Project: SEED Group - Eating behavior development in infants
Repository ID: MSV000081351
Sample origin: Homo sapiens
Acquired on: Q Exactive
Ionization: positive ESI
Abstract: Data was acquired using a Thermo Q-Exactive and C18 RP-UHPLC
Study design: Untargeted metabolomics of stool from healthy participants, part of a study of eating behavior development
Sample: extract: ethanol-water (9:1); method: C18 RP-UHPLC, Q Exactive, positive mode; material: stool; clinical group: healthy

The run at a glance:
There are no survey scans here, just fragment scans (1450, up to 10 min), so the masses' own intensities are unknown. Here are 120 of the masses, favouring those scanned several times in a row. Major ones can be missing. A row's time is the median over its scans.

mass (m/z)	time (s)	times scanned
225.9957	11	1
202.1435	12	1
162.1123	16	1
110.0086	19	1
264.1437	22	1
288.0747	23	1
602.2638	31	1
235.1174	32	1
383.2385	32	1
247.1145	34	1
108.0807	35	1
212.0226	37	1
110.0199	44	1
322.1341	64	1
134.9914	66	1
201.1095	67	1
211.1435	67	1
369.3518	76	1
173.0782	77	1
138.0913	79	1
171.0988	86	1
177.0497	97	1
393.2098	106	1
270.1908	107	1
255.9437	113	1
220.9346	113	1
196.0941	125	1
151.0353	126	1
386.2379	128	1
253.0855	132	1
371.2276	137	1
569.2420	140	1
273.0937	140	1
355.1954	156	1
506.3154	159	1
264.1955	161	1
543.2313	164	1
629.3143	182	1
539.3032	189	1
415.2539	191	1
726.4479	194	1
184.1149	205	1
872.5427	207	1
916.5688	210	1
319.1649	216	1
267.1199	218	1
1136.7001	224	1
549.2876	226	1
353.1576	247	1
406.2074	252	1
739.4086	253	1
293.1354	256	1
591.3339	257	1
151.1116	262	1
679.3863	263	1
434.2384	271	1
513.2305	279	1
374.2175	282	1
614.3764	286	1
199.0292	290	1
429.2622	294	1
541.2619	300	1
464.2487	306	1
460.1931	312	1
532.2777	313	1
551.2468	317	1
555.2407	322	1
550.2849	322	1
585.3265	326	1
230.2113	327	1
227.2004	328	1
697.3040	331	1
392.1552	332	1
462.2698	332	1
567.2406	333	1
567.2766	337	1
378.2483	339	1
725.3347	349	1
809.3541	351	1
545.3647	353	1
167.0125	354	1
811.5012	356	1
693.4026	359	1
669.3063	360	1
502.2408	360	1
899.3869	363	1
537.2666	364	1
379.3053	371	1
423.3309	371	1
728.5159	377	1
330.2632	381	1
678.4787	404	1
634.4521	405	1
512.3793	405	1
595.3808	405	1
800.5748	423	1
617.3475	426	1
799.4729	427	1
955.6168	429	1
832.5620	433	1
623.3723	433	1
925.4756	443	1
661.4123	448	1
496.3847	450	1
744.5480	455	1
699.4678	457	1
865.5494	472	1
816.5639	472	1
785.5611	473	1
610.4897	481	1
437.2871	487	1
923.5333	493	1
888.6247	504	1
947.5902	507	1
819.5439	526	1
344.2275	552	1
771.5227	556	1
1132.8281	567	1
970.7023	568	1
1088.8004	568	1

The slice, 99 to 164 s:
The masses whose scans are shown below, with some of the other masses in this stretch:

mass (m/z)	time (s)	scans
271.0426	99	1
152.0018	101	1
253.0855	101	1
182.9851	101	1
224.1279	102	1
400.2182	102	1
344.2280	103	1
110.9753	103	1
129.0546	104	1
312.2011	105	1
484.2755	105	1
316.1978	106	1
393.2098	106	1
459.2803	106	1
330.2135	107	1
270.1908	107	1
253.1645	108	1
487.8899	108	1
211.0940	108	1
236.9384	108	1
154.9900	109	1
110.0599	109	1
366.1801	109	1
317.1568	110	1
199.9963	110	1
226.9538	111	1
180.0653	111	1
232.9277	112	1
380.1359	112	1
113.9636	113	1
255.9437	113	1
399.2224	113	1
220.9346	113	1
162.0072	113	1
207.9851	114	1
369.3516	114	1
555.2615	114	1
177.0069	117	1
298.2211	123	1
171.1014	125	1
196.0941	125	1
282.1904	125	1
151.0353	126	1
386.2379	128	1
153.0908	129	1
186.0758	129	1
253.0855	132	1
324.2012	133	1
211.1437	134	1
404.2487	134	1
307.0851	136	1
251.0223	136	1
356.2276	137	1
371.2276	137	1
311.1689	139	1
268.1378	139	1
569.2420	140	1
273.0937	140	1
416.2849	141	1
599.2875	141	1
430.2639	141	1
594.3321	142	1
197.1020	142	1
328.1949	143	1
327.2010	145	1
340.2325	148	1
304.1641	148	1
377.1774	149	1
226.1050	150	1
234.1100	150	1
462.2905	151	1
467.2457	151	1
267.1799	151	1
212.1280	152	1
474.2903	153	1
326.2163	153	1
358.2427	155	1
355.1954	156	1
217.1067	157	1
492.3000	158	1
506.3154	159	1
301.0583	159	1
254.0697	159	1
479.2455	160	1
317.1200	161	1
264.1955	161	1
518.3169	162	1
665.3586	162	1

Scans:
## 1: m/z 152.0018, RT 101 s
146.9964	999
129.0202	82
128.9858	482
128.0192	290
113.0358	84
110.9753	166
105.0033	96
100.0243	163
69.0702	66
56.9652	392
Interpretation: Likely metal adduct ion.

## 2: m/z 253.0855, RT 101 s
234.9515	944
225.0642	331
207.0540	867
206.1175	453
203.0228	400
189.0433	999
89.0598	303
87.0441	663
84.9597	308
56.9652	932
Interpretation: Probably not a sample metabolite as such: calcium adduct ion, CaC10H17N2O3+.

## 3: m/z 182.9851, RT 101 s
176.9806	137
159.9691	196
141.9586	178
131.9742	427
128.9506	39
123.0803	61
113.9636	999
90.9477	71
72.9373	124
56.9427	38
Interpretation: Likely inorganic or metal-containing ion.

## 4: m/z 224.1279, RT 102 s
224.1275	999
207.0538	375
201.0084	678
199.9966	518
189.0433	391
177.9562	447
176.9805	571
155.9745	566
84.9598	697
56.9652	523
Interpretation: Composition C12H18NO3+; not identified further. A better scan would help confirm this. Much of the strong signal is not assigned to this ion.

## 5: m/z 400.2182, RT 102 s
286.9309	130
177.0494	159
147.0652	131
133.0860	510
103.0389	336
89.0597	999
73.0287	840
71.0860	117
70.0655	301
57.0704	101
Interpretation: Best ion formula, uncertain: C16H34NO10+. Class: Carboxylic acids and derivatives. A better scan would help confirm this.
Peak formulas, by exact mass:
- 147.0652: C6H11O4+
- 103.0389: C4H7O3+
- 89.0597: C4H9O2+
- 73.0287: C3H5O2+
- 71.0860: C5H11+
- 57.0704: C4H9+

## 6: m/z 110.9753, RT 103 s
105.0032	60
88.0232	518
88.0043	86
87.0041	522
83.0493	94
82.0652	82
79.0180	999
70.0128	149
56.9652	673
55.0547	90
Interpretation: No formula scored well. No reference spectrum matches.

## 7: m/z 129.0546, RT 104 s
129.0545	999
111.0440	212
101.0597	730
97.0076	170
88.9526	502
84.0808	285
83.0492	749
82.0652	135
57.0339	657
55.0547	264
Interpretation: Mass differences fit H2O to 111.0440, CO to 101.0597, CH2O2 to 83.0492, C2H2O3 to 55.0547. By mass alone: 111.0440 C6H7O2+, 101.0597 C5H9O2+, 83.0492 C5H7O+, 57.0339 C3H5O+, 55.0547 C4H7+. No formula scored well. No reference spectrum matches.

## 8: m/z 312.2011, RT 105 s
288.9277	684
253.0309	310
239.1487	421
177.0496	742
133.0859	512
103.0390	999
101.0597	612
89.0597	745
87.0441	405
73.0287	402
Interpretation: Ion C13H30NO7+, likely [M+NH4]+ of C13H26O7; structure open. A better scan would help confirm this.
Peak formulas, by exact mass:
- 239.1487: C10H23O6+
- 103.0390: C4H7O3+
- 101.0597: C5H9O2+
- 89.0597: C4H9O2+
- 87.0441: C4H7O2+
- 73.0287: C3H5O2+
Possible structures for C13H26O7 [M+NH4]+ (probability):
- CC(=O)COCCOCCOCCOCCOCCO (0.21)
- something else (0.79)

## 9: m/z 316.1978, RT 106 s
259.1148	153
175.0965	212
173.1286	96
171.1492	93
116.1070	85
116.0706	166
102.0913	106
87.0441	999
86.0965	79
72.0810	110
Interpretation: Best ion formula, uncertain: C13H26N5O4+. This spectrum alone may not be enough to confirm it.
Peak formulas, by exact mass:
- 175.0965: C8H15O4+
- 173.1286: C8H17N2O2+
- 171.1492: C9H19N2O+
- 116.1070: C6H14NO+
- 116.0706: C5H10NO2+
- 102.0913: C5H12NO+
- 87.0441: C4H7O2+
- 86.0965: C5H12N+
- 72.0810: C4H10N+

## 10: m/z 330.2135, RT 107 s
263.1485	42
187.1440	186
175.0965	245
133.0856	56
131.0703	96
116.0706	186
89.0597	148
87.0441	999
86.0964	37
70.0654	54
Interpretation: Best ion formula, uncertain: C14H28N5O4+. This spectrum alone may not be enough to confirm it.
Peak formulas, by exact mass:
- 187.1440: C9H19N2O2+
- 175.0965: C8H15O4+
- 131.0703: C6H11O3+
- 116.0706: C5H10NO2+
- 87.0441: C4H7O2+
- 70.0654: C4H8N+

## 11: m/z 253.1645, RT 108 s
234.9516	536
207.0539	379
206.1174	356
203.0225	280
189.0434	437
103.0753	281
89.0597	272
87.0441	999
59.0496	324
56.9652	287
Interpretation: [M+H]+ of C11H24O6; a weak lead is 2,5,8,11,14-Pentaoxahexadecan-16-ol, COCCOCCOCCOCCOCCO or something close to it. Much of the strong signal is not assigned to this ion.

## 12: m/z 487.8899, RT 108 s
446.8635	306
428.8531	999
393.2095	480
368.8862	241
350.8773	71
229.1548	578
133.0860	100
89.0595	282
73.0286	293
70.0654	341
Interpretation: Likely inorganic or metal-containing ion. A better scan would help confirm this.

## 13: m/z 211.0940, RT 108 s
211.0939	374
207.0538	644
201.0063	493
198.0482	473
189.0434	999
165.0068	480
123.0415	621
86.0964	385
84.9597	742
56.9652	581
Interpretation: No formula scored well. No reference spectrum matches.

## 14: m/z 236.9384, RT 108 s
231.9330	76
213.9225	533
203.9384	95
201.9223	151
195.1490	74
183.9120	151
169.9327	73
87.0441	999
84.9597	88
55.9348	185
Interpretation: Likely inorganic or metal-containing ion.

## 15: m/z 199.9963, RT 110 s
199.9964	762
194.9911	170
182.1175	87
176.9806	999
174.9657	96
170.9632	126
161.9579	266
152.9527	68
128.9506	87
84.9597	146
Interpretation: Likely inorganic or metal-containing ion.

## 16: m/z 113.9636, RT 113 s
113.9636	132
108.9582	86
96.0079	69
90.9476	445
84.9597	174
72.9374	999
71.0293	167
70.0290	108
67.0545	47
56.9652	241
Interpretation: Probably not a sample metabolite as such: iron adduct ion, FeC2H4NO+.

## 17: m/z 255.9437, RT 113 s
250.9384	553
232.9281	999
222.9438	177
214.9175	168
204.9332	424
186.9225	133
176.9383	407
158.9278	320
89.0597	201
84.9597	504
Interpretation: Likely inorganic or metal-containing ion.

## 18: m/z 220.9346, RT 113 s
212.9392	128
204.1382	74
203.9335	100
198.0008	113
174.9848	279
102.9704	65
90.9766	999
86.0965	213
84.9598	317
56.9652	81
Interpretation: Likely inorganic or metal-containing ion.

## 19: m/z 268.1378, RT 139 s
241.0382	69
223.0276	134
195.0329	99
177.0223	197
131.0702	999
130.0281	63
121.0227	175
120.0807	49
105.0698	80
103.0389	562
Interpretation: Ion C10H22NO7+, likely [M+NH4]+ of C10H18O7; structure open. Class: Carboxylic acids and derivatives.
Peak formulas, by exact mass:
- 131.0702: C6H11O3+
- 105.0698: C8H9+
- 103.0389: C4H7O3+

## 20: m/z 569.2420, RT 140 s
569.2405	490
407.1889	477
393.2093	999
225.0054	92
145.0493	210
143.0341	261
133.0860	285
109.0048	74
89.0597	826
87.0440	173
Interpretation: Mass differences fit C6H10O5 to 407.1889, C6H8O6 to 393.2093. By mass alone: 143.0341 C6H7O4+, 89.0597 C4H9O2+, 87.0440 C4H7O2+. Possible markers: 89.0597 (polyethylene glycol unit). No formula scored well. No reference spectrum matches.

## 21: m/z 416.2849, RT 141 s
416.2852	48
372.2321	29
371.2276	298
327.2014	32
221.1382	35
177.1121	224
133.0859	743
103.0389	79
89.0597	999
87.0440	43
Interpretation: Ion C18H42NO9+, likely [M+NH4]+ of C18H38O9; structure open. Class: Organooxygen compounds.
Peak formulas, by exact mass:
- 416.2852: C18H42NO9+ precursor
- 371.2276: C16H35O9+
- 177.1121: C8H17O4+
- 103.0389: C4H7O3+
- 89.0597: C4H9O2+
- 87.0440: C4H7O2+
Possible structures for C18H38O9 [M+NH4]+ (probability):
- 3,6,9,12,15,18,21,24-octaoxahexacosan-1-ol, CCOCCOCCOCCOCCOCCOCCOCCOCCO (0.41)
- something else (0.59)

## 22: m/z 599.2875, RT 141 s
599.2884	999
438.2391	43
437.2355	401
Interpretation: Ion C24H48NaO15+, likely [M+Na]+ of C24H48O15; structure open. Class: Organooxygen compounds. This ion alone may not settle the call.
Peak formulas, by exact mass:
- 599.2884: C24H48NaO15+ precursor
- 437.2355: C18H38NaO10+

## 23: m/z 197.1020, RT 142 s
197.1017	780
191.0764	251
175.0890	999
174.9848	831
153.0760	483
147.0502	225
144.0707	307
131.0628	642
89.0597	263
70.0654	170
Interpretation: By mass alone: 153.0760 C5H13O5+, 89.0597 C4H9O2+, 70.0654 C4H8N+. Possible markers: 89.0597 (polyethylene glycol unit), 70.0654 (proline immonium). No formula scored well. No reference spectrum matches.

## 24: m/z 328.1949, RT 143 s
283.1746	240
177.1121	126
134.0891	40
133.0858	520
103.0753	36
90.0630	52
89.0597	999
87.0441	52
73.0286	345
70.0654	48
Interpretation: [M+NH4]+ of C13H26O8, probably O=COCCOCCOCCOCCOCCOCCO. Class: Carboxylic acids and derivatives.
Peak formulas, by exact mass:
- 283.1746: C12H27O7+
- 177.1121: C8H17O4+
- 89.0597: C4H9O2+
- 87.0441: C4H7O2+
- 73.0286: C3H5O2+
Possible structures for C13H26O8 [M+NH4]+ (probability):
- O=COCCOCCOCCOCCOCCOCCO (0.75)
- something else (0.25)

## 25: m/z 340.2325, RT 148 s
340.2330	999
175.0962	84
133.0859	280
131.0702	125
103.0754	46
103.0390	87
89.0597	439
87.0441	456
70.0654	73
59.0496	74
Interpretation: Best ion formula, uncertain: C15H34NO7+. This ion alone may not settle the call.
Peak formulas, by exact mass:
- 340.2330: C15H34NO7+ precursor
- 175.0962: C8H15O4+
- 131.0702: C6H11O3+
- 103.0754: C5H11O2+
- 103.0390: C4H7O3+
- 89.0597: C4H9O2+
- 87.0441: C4H7O2+
- 70.0654: C4H8N+
- 59.0496: C3H7O+

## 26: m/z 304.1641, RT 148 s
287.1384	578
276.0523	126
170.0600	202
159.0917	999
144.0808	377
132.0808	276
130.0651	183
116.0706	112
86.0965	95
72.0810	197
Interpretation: Likely tryptophylvaline, CC(C)C(NC(=O)C(N)Cc1c[nH]c2ccccc12)C(=O)O or a close isomer (C16H21N3O3, [M+H]+). Class: Carboxylic acids and derivatives.
Peak formulas, by exact mass:
- 287.1384: C16H19N2O3+
- 170.0600: C11H8NO+
- 159.0917: C10H11N2+
- 144.0808: C10H10N+
- 132.0808: C9H10N+
- 130.0651: C9H8N+
- 116.0706: C5H10NO2+
- 86.0965: C5H12N+
- 72.0810: C4H10N+

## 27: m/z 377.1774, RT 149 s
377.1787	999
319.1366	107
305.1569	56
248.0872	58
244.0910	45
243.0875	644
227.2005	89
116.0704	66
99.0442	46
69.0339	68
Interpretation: Composition C15H30NaO9+; not identified further. A better scan would help confirm this.

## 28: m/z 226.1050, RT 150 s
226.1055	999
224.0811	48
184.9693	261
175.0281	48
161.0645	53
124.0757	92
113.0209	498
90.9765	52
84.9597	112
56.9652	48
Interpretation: Best ion formula, uncertain: C9H17NNaO4+.
Peak formulas, by exact mass:
- 226.1055: C9H17NNaO4+ precursor
- 124.0757: C7H10NO+
- 113.0209: C3H6NaO3+

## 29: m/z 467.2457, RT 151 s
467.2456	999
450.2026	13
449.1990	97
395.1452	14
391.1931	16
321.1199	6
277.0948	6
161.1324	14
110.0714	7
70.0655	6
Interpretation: Composition C19H40NaO11+; not identified further. This ion alone may not settle the call.

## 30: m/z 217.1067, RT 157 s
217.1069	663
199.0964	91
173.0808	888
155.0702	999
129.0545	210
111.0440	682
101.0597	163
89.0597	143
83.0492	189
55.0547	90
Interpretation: [M+H]+ of C10H16O5; best candidate, uncertain: Lactone G (AA-DEG), O=C1CCCCC(=O)OCCOCCO1.
Peak formulas, by exact mass:
- 217.1069: C10H17O5+ precursor
- 199.0964: C10H15O4+
- 173.0808: C8H13O4+
- 155.0702: C8H11O3+
- 129.0545: C6H9O3+
- 111.0440: C6H7O2+
- 101.0597: C5H9O2+
- 89.0597: C4H9O2+
- 83.0492: C5H7O+
- 55.0547: C4H7+
Possible structures for C10H16O5 [M+H]+ (probability):
- Lactone G (AA-DEG), O=C1CCCCC(=O)OCCOCCO1 (0.62)
- something else (0.38)

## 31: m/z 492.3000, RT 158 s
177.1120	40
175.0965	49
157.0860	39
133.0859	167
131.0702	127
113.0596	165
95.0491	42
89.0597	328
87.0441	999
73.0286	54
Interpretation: [M+NH4]+ of C20H42O12; a weak lead is OCCOCCOCCOCCOCCOOCCOCCOCCOCCOCCO or something close to it. Class: Organooxygen compounds.
Peak formulas, by exact mass:
- 175.0965: C8H15O4+
- 131.0702: C6H11O3+
- 113.0596: C6H9O2+
- 95.0491: C6H7O+
- 89.0597: C4H9O2+
- 87.0441: C4H7O2+
- 73.0286: C3H5O2+
Possible structures for C20H42O12 [M+NH4]+ (probability):
- OCCOCCOCCOCCOCCOOCCOCCOCCOCCOCCO (0.20)
- something else (0.80)

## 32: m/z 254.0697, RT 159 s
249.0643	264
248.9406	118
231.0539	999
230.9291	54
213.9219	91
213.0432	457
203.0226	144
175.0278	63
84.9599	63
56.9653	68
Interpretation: Likely metal adduct ion.

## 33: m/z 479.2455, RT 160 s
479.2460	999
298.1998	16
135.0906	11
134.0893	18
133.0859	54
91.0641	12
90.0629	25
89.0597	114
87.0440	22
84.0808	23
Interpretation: By mass alone: 89.0597 C4H9O2+, 87.0440 C4H7O2+, 84.0808 C5H10N+. Possible markers: 89.0597 (polyethylene glycol unit), 84.0808 (lysine or pipecolate immonium). No formula scored well. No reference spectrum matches.

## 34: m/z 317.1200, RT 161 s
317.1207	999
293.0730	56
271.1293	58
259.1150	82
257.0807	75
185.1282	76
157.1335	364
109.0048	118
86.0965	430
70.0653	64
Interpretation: By mass alone: 86.0965 C5H12N+, 70.0653 C4H8N+. Possible markers: 86.0965 (leucine or isoleucine immonium). No formula scored well. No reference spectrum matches.

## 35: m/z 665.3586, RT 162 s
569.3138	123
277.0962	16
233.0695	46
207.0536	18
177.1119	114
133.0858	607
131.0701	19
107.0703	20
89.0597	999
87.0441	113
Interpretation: Ion C28H57O17+, likely [M+H]+ of C28H56O17; structure open.
Peak formulas, by exact mass:
- 177.1119: C8H17O4+
- 89.0597: C4H9O2+
- 87.0441: C4H7O2+
Possible structures for C28H56O17 [M+H]+ (probability):
- OCCOCCOCCOCCOCCOCCOCCOCCOCCOCCOCCOC1OC(CO)C(O)C(O)C1O (in silico) (0.15)
- something else (0.85)

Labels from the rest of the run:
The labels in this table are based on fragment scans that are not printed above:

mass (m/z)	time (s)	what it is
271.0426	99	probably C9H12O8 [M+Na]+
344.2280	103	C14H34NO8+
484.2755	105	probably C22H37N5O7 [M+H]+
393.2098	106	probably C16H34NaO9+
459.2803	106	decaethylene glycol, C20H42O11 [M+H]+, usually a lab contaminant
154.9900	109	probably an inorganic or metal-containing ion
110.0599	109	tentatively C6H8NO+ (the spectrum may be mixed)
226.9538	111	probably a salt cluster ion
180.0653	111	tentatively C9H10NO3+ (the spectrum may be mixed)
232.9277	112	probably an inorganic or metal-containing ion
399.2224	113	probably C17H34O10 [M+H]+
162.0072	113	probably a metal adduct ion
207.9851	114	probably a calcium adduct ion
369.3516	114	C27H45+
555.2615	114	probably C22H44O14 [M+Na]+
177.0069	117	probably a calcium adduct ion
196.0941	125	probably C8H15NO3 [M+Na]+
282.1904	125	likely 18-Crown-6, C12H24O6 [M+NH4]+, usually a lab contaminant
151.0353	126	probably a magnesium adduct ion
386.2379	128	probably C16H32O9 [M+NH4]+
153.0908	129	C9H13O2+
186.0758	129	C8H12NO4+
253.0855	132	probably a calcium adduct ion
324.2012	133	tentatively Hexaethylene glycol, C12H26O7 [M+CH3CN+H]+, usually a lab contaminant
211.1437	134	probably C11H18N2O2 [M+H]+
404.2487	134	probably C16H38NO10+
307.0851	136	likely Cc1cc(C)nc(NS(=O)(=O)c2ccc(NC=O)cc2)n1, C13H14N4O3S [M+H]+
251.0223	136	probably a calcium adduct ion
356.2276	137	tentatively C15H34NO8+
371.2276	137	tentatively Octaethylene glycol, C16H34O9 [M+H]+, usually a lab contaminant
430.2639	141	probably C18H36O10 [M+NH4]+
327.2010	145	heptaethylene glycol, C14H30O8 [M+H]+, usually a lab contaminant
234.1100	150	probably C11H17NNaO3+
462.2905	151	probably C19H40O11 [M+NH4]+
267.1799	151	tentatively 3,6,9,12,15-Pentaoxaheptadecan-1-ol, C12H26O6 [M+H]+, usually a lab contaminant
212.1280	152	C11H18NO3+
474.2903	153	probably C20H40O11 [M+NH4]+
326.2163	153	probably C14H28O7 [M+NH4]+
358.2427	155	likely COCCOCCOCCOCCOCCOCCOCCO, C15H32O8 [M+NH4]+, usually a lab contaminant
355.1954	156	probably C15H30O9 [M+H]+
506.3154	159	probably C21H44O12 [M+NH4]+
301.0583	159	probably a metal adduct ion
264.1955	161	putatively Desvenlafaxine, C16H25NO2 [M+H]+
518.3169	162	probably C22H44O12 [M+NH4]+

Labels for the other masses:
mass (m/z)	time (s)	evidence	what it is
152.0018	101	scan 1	probably a metal adduct ion
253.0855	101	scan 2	probably a calcium adduct ion
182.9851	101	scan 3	probably an inorganic or metal-containing ion
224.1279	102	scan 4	probably C12H18NO3+ (the spectrum may be mixed)
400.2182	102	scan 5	tentatively C16H34NO10+
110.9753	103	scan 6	unlabelled
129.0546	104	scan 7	unlabelled
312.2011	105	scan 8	probably C13H26O7 [M+NH4]+
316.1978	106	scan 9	tentatively C13H26N5O4+
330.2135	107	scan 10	tentatively C14H28N5O4+
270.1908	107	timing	probably [M+NH4]+ of the molecule that gives 253.1645 (tentatively 2,5,8,11,14-Pentaoxahexadecan-16-ol or an isomer), usually a lab contaminant
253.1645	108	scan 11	tentatively 2,5,8,11,14-Pentaoxahexadecan-16-ol or an isomer, C11H24O6 [M+H]+ (the spectrum may be mixed), usually a lab contaminant
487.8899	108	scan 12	probably an inorganic or metal-containing ion
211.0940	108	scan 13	unlabelled
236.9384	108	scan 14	probably an inorganic or metal-containing ion
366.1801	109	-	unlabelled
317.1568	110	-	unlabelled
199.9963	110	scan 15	probably an inorganic or metal-containing ion
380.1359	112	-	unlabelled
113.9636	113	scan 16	probably an iron adduct ion
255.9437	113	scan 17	probably an inorganic or metal-containing ion
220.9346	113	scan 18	probably an inorganic or metal-containing ion
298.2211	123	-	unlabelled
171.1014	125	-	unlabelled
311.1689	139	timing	probably [M+H]+ of the molecule that gives 328.1949 (likely O=COCCOCCOCCOCCOCCOCCO), usually a lab contaminant
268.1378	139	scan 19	probably C10H18O7 [M+NH4]+
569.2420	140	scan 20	unlabelled
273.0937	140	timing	probably [M+Na]+ of the molecule that gives 268.1378 (C10H18O7)
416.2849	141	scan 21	probably C18H38O9 [M+NH4]+
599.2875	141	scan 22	probably C24H48O15 [M+Na]+
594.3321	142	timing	probably [M+NH4]+ of the molecule that gives 599.2875 (C24H48O15)
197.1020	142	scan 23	unlabelled
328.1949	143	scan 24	likely O=COCCOCCOCCOCCOCCOCCO, C13H26O8 [M+NH4]+, usually a lab contaminant
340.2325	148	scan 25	tentatively C15H34NO7+
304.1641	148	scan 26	likely tryptophylvaline or an isomer, C16H21N3O3 [M+H]+
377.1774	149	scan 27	probably C15H30NaO9+
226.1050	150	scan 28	tentatively C9H17NNaO4+
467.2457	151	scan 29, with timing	probably [M+Na]+ of the molecule that gives 462.2905 (C19H40O11)
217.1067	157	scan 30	tentatively Lactone G (AA-DEG), C10H16O5 [M+H]+, usually a lab contaminant
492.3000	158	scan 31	tentatively OCCOCCOCCOCCOCCOOCCOCCOCCOCCOCCO or an isomer, C20H42O12 [M+NH4]+, usually a lab contaminant
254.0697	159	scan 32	probably a metal adduct ion
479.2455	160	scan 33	unlabelled
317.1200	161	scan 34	unlabelled
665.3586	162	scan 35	probably C28H56O17 [M+H]+

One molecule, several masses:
- At 108 s, 2 masses probably come from one molecule, tentatively 2,5,8,11,14-Pentaoxahexadecan-16-ol or an isomer (C11H24O6), usually a lab contaminant: 253.1645 [M+H]+ and 270.1908 [M+NH4]+.
- At 139 s, 2 masses probably come from one molecule, C10H18O7: 268.1378 [M+NH4]+ and 273.0937 [M+Na]+.
- At 141 s, 2 masses probably come from one molecule, C24H48O15: 599.2875 [M+Na]+ and 594.3321 [M+NH4]+.
- At 143 s, 2 masses probably come from one molecule, likely O=COCCOCCOCCOCCOCCOCCO (C13H26O8), usually a lab contaminant: 328.1949 [M+NH4]+ and 311.1689 [M+H]+.
- At 151 s, 2 masses probably come from one molecule, C19H40O11: 462.2905 [M+NH4]+ and 467.2457 [M+Na]+.